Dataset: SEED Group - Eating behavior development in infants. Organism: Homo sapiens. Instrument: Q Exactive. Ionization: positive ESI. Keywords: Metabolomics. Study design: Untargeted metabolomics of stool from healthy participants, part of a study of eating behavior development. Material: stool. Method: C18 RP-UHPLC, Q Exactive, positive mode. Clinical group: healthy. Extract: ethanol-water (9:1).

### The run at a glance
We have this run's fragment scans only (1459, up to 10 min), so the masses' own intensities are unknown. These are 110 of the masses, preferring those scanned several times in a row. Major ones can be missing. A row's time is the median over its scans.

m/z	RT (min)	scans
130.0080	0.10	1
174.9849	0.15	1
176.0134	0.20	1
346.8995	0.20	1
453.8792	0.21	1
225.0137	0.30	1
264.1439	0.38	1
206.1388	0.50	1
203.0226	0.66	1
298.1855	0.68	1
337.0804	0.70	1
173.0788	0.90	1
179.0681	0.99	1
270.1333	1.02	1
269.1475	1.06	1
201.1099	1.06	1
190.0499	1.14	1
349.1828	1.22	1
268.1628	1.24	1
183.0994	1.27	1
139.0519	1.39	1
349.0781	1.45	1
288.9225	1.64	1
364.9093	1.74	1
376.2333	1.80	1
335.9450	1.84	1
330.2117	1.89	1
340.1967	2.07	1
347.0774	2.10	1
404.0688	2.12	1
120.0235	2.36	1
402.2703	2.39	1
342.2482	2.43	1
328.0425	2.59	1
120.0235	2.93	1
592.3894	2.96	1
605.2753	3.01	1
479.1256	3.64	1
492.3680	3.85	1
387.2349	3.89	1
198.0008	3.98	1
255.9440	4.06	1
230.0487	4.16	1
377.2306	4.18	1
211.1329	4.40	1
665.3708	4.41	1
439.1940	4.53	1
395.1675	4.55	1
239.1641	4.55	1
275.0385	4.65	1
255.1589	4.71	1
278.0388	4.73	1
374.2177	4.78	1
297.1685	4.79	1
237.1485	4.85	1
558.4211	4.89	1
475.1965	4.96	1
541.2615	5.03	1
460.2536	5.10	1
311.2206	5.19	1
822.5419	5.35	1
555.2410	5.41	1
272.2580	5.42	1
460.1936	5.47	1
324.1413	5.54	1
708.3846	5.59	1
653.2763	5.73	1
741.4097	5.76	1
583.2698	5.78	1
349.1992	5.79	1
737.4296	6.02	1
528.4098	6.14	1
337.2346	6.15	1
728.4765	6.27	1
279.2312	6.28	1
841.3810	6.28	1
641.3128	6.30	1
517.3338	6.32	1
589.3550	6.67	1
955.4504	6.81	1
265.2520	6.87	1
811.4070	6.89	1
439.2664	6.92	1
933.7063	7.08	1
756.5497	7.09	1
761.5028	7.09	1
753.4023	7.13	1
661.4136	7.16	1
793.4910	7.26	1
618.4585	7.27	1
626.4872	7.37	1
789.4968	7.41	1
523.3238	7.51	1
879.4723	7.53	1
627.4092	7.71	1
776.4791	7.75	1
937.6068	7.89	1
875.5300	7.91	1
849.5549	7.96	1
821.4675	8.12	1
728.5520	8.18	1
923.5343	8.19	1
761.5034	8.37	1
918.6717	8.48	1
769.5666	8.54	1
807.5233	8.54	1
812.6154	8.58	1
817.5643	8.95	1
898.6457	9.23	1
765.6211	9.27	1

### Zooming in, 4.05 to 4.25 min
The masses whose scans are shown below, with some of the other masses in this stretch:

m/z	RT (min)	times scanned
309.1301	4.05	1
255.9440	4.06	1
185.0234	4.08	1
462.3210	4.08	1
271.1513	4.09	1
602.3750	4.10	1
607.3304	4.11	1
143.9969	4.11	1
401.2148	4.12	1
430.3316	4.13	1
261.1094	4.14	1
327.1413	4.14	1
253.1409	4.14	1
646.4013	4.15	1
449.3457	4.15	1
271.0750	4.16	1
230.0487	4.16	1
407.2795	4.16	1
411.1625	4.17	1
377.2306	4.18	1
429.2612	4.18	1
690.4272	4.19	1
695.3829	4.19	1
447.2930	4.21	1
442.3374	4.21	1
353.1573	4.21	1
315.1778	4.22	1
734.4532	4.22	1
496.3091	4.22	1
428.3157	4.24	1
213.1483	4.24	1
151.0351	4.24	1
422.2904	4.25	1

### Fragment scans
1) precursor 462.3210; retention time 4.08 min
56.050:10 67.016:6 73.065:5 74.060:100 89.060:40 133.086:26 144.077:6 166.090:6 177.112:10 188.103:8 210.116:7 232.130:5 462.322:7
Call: Ion formula probably C27H44NO5+.
Peak formulas, by exact mass:
462.322 = C27H44NO5+ precursor
74.060 = C3H8NO+
73.065 = C4H9O+
56.050 = C3H6N+

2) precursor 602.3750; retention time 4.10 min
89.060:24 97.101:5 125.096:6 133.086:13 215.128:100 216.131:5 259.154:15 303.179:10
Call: Likely formula C27H52O13 ([M+NH4]+, ion C27H56NO13+).
Structure candidates for C27H52O13 [M+NH4]+, most likely first:
O=C(O)CCCCCCCC(=O)OCCOCCOCCOCCOCCOCCOCCOCCOCCO (in silico) (15%)
O=C(CCCCCCCC(=O)OCCOCCOCCOCCOCCO)OCCOCCOCCOCCO (in silico) (7%)
not listed (78%)
Peak formulas, by exact mass:
303.179 = C15H27O6+
259.154 = C13H23O5+
215.128 = C11H19O4+
125.096 = C8H13O+
97.101 = C7H13+
89.060 = C4H9O2+

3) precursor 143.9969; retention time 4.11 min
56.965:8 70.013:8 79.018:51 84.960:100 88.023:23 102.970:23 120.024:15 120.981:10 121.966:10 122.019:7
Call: Likely inorganic or metal-containing ion. A better scan would help confirm this.

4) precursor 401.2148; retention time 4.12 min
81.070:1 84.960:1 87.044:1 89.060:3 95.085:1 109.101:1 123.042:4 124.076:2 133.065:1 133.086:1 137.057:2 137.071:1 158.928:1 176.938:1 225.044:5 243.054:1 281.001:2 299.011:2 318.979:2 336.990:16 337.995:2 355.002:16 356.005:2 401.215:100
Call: Ion formula probably C16H29N6O6+. This spectrum alone may not be enough to confirm it.

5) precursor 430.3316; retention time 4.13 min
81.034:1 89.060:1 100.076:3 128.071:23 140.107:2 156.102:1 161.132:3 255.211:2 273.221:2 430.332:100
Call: Composition C27H44NO3+; not identified further.
Peak formulas, by exact mass:
430.332 = C27H44NO3+ precursor
273.221 = C19H29O+ loss of C8H15NO2
255.211 = C19H27+ loss of C8H17NO3
161.132 = C12H17+
156.102 = C8H14NO2+
140.107 = C8H14NO+
128.071 = C6H10NO2+
100.076 = C5H10NO+
81.034 = C5H5O+

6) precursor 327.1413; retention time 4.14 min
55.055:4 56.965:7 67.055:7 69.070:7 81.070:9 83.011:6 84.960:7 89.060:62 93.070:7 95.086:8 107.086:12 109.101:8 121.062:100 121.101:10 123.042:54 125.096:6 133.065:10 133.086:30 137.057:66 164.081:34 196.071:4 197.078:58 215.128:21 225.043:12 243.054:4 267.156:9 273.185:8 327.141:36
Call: Ion formula probably C14H24NaO7+. Another ion of the same compound would help confirm this.
Peak formulas, by exact mass:
327.141 = C14H24NaO7+ precursor
215.128 = C11H19O4+ loss of C3H5NaO3
197.078 = C8H14NaO4+ loss of C6H10O3
137.057 = C6H10NaO2+ loss of C8H14O5
133.065 = C9H9O+
125.096 = C8H13O+
123.042 = C5H8NaO2+
121.101 = C9H13+
121.062 = C6H10NaO+
109.101 = C8H13+
107.086 = C8H11+
95.086 = C7H11+
93.070 = C7H9+
89.060 = C4H9O2+
83.011 = C2H4NaO2+
81.070 = C6H9+
69.070 = C5H9+
67.055 = C5H7+
55.055 = C4H7+

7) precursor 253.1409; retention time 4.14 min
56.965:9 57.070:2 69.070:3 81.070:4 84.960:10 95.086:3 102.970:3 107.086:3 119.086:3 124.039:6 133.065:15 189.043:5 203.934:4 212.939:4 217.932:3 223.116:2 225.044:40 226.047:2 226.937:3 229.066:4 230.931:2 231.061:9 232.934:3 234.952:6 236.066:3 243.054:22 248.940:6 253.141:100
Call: Ion formula probably C12H22NaO4+. Another ion of the same compound would help confirm this.

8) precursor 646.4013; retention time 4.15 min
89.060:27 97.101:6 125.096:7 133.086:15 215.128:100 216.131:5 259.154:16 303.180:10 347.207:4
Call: Likely formula C29H56O14 ([M+NH4]+, ion C29H60NO14+).
Structure candidates for C29H56O14 [M+NH4]+, most likely first:
O=C(O)CCCCCCCC(=O)OCCOCCOCCOCCOCCOCCOCCOCCOCCOCCO (in silico) (16%)
not listed (84%)
Peak formulas, by exact mass:
347.207 = C17H31O7+
303.180 = C15H27O6+
259.154 = C13H23O5+
215.128 = C11H19O4+
125.096 = C8H13O+
97.101 = C7H13+
89.060 = C4H9O2+

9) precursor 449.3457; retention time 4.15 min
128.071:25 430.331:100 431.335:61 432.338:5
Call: Composition C27H46NO4+; not identified further. Likely class: Steroids and steroid derivatives. The selected precursor is its M+1 isotope peak.

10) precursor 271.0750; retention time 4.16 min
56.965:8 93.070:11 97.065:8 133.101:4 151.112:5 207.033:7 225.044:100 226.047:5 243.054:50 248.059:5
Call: Likely siloxane background ion.

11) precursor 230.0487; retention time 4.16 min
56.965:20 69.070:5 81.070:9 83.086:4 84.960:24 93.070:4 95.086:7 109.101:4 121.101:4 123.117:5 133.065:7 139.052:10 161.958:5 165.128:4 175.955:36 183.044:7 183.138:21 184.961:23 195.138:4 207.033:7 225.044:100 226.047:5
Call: Likely inorganic or metal-containing ion.

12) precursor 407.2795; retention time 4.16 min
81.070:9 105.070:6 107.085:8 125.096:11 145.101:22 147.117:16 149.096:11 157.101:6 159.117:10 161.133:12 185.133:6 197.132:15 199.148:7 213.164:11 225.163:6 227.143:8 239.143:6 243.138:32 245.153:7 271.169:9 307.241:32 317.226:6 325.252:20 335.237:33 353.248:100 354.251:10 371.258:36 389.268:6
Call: [M+H]+, C24H38O5, CC(CCC(=O)O)C1CCC2C3C(O)CC4CC(O)CCC4(C)C3CC(=O)C12C, 3-alpha-7-beta-12-keto [level 2]. Belongs to Steroids and steroid derivatives.
Peak formulas, by exact mass:
389.268 = C24H37O4+ loss of H2O
371.258 = C24H35O3+ loss of 2 H2O
353.248 = C24H33O2+ loss of 3 H2O
335.237 = C24H31O+
325.252 = C23H33O+
317.226 = C24H29+
307.241 = C23H31+
245.153 = C16H21O2+ loss of C8H18O3
213.164 = C16H21+ loss of C8H18O5
199.148 = C15H19+
197.132 = C15H17+
185.133 = C14H17+
161.133 = C12H17+
159.117 = C12H15+
157.101 = C12H13+
147.117 = C11H15+
145.101 = C11H13+
107.085 = C8H11+
105.070 = C8H9+
81.070 = C6H9+

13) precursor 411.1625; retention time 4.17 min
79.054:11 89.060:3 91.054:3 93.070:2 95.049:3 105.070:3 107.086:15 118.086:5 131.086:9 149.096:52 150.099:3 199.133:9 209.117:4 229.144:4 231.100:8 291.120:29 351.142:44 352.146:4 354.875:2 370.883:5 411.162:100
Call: Likely formula C18H28O9 ([M+Na]+, ion C18H28NaO9+).
Structure candidates for C18H28O9 [M+Na]+, most likely first:
CC(=O)OCC(OC(C)=O)C1(C)CCC(C(C)(COC(C)=O)OC(C)=O)O1 (8%)
CC(=O)OCC(C)C(OC(C)=O)C1OC(OC(C)=O)CC(OC(C)=O)C1C (3%)
not listed (89%)
Peak formulas, by exact mass:
411.162 = C18H28NaO9+ precursor
351.142 = C16H24NaO7+ loss of C2H4O2
291.120 = C14H20NaO5+ loss of C4H8O4
231.100 = C12H16NaO3+ loss of C6H12O6
229.144 = C12H21O4+ loss of C6H7NaO5
209.117 = C12H17O3+
199.133 = C11H19O3+
149.096 = C10H13O+
131.086 = C10H11+
107.086 = C8H11+
105.070 = C8H9+
95.049 = C6H7O+
93.070 = C7H9+
91.054 = C7H7+
89.060 = C4H9O2+
79.054 = C6H7+

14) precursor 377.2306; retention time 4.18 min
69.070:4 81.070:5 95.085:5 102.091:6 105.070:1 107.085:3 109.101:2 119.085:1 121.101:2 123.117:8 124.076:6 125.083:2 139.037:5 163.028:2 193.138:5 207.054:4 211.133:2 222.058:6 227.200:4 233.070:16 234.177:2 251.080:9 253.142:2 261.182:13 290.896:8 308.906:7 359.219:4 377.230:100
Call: Ion formula probably C22H33O5+. A better scan would help confirm this.

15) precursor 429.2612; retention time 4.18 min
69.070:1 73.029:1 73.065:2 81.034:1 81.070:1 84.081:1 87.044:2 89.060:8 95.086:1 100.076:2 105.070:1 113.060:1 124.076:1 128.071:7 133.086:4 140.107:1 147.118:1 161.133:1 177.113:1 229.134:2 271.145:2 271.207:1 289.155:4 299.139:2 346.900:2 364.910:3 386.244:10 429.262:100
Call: Comes out with scan 12, and the two masses fit one molecule, C24H38O5, as [M+H]+ there and [M+Na]+ here. The ion is then C24H38NaO5+.

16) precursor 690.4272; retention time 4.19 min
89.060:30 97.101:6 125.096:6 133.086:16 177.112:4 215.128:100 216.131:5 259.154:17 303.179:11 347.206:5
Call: Likely formula C31H60O15 ([M+NH4]+, ion C31H64NO15+).
Structure candidates for C31H60O15 [M+NH4]+, most likely first:
O=C(O)CCCCCCCC(=O)OCCOCCOCCOCCOCCOCCOCCOCCOCCOCCOCCO (in silico) (20%)
not listed (80%)
Peak formulas, by exact mass:
347.206 = C17H31O7+
303.179 = C15H27O6+
259.154 = C13H23O5+
215.128 = C11H19O4+
177.112 = C8H17O4+
125.096 = C8H13O+
97.101 = C7H13+
89.060 = C4H9O2+

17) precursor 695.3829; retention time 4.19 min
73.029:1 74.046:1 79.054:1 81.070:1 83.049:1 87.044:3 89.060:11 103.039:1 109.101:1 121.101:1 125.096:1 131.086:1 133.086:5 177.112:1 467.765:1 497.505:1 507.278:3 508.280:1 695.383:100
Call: Comes out with scan 16, and the two masses fit one molecule, C31H60O15, as [M+NH4]+ there and [M+Na]+ here. That would make the ion C31H60NaO15+.
Peak formulas, by exact mass:
695.383 = C31H60NaO15+ precursor
177.112 = C8H17O4+
131.086 = C10H11+
125.096 = C8H13O+
121.101 = C9H13+
109.101 = C8H13+
103.039 = C4H7O3+
89.060 = C4H9O2+
87.044 = C4H7O2+
83.049 = C5H7O+
81.070 = C6H9+
79.054 = C6H7+
73.029 = C3H5O2+

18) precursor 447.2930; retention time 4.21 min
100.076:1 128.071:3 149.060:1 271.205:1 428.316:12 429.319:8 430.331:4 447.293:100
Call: Composition C21H44NaO8+; not identified further. Another ion of the same compound would help confirm this.

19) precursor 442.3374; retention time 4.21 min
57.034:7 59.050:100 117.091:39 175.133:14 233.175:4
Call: Likely PPG (7), CC(O)COC(C)COC(C)COC(C)COC(C)COC(C)COC(C)CO (C21H44O8, [M+NH4]+). Likely class: Organooxygen compounds.
Structure candidates for C21H44O8 [M+NH4]+, most likely first:
PPG (7), CC(O)COC(C)COC(C)COC(C)COC(C)COC(C)COC(C)CO (86%)
CC(O)COCC(C)OCC(C)OCC(C)OCC(C)OCC(C)OCC(C)O (3%)
not listed (11%)
Peak formulas, by exact mass:
233.175 = C12H25O4+
175.133 = C9H19O3+
117.091 = C6H13O2+
59.050 = C3H7O+
57.034 = C3H5O+

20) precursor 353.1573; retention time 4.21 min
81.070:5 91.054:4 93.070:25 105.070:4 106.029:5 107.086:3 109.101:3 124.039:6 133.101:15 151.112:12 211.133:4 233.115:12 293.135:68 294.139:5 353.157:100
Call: Likely formula C16H26O7 ([M+Na]+, ion C16H26NaO7+).
Peak formulas, by exact mass:
353.157 = C16H26NaO7+ precursor
293.135 = C14H22NaO5+ loss of C2H4O2
233.115 = C12H18NaO3+ loss of C4H8O4
211.133 = C12H19O3+ loss of C4H7NaO4
151.112 = C10H15O+
109.101 = C8H13+
107.086 = C8H11+
105.070 = C8H9+
93.070 = C7H9+
91.054 = C7H7+
81.070 = C6H9+

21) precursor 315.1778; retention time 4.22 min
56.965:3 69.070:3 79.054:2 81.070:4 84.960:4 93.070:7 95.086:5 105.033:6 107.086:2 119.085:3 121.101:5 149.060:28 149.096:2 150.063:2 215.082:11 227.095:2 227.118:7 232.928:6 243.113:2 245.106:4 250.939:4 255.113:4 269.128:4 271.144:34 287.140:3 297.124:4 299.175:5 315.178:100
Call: Fragments with one fitting formula: 149.096 C10H13O+, 121.101 C9H13+, 119.085 C9H11+, 107.086 C8H11+, 95.086 C7H11+, 93.070 C7H9+, 81.070 C6H9+, 79.054 C6H7+, 69.070 C5H9+.

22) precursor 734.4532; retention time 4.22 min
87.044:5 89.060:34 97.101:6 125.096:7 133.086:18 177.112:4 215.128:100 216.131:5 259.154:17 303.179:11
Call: Likely formula C33H64O16 ([M+NH4]+, ion C33H68NO16+).
Peak formulas, by exact mass:
303.179 = C15H27O6+
259.154 = C13H23O5+
215.128 = C11H19O4+
177.112 = C8H17O4+
125.096 = C8H13O+
97.101 = C7H13+
89.060 = C4H9O2+
87.044 = C4H7O2+

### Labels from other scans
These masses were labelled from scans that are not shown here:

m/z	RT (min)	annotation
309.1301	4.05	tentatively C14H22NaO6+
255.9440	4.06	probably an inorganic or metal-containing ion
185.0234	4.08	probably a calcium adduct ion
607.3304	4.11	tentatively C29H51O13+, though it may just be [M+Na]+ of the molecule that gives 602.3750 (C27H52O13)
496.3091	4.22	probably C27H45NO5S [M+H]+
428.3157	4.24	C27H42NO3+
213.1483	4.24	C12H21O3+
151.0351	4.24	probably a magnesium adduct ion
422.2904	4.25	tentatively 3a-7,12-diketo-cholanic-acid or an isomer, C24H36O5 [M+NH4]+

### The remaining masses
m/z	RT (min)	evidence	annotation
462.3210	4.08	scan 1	tentatively C27H44NO5+
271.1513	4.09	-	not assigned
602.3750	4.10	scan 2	probably C27H52O13 [M+NH4]+
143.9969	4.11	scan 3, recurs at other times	probably an inorganic or metal-containing ion (perhaps background, or a peak's tail)
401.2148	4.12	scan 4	tentatively C16H29N6O6+
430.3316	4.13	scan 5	C27H44NO3+
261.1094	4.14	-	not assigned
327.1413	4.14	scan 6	tentatively C14H24NaO7+
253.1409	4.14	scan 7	tentatively C12H22NaO4+
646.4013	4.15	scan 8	probably C29H56O14 [M+NH4]+
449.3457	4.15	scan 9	perhaps an isotope peak of C27H46NO4+
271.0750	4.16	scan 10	probably a siloxane background ion
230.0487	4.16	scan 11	probably an inorganic or metal-containing ion
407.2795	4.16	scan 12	putatively 3-alpha-7-beta-12-keto, C24H38O5 [M+H]+
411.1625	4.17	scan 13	probably C18H28O9 [M+Na]+
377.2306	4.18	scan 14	tentatively C22H33O5+
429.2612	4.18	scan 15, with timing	probably [M+Na]+ of the molecule that gives 407.2795 (putatively 3-alpha-7-beta-12-keto)
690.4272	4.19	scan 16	probably C31H60O15 [M+NH4]+
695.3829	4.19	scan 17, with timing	probably [M+Na]+ of the molecule that gives 690.4272 (C31H60O15)
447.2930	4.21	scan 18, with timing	probably [M+Na]+ of the molecule that gives 442.3374 (likely PPG (7)), usually a lab contaminant
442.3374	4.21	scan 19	likely PPG (7), C21H44O8 [M+NH4]+, usually a lab contaminant
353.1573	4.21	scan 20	probably C16H26O7 [M+Na]+
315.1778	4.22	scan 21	not assigned
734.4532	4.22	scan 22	probably C33H64O16 [M+NH4]+

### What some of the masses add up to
- At 4.16 min, 2 masses probably come from one molecule, putatively 3-alpha-7-beta-12-keto (C24H38O5): 407.2795 [M+H]+ and 429.2612 [M+Na]+.
- At 4.19 min, 2 masses probably come from one molecule, C31H60O15: 690.4272 [M+NH4]+ and 695.3829 [M+Na]+.
- At 4.21 min, 2 masses probably come from one molecule, likely PPG (7) (C21H44O8), usually a lab contaminant: 442.3374 [M+NH4]+ and 447.2930 [M+Na]+.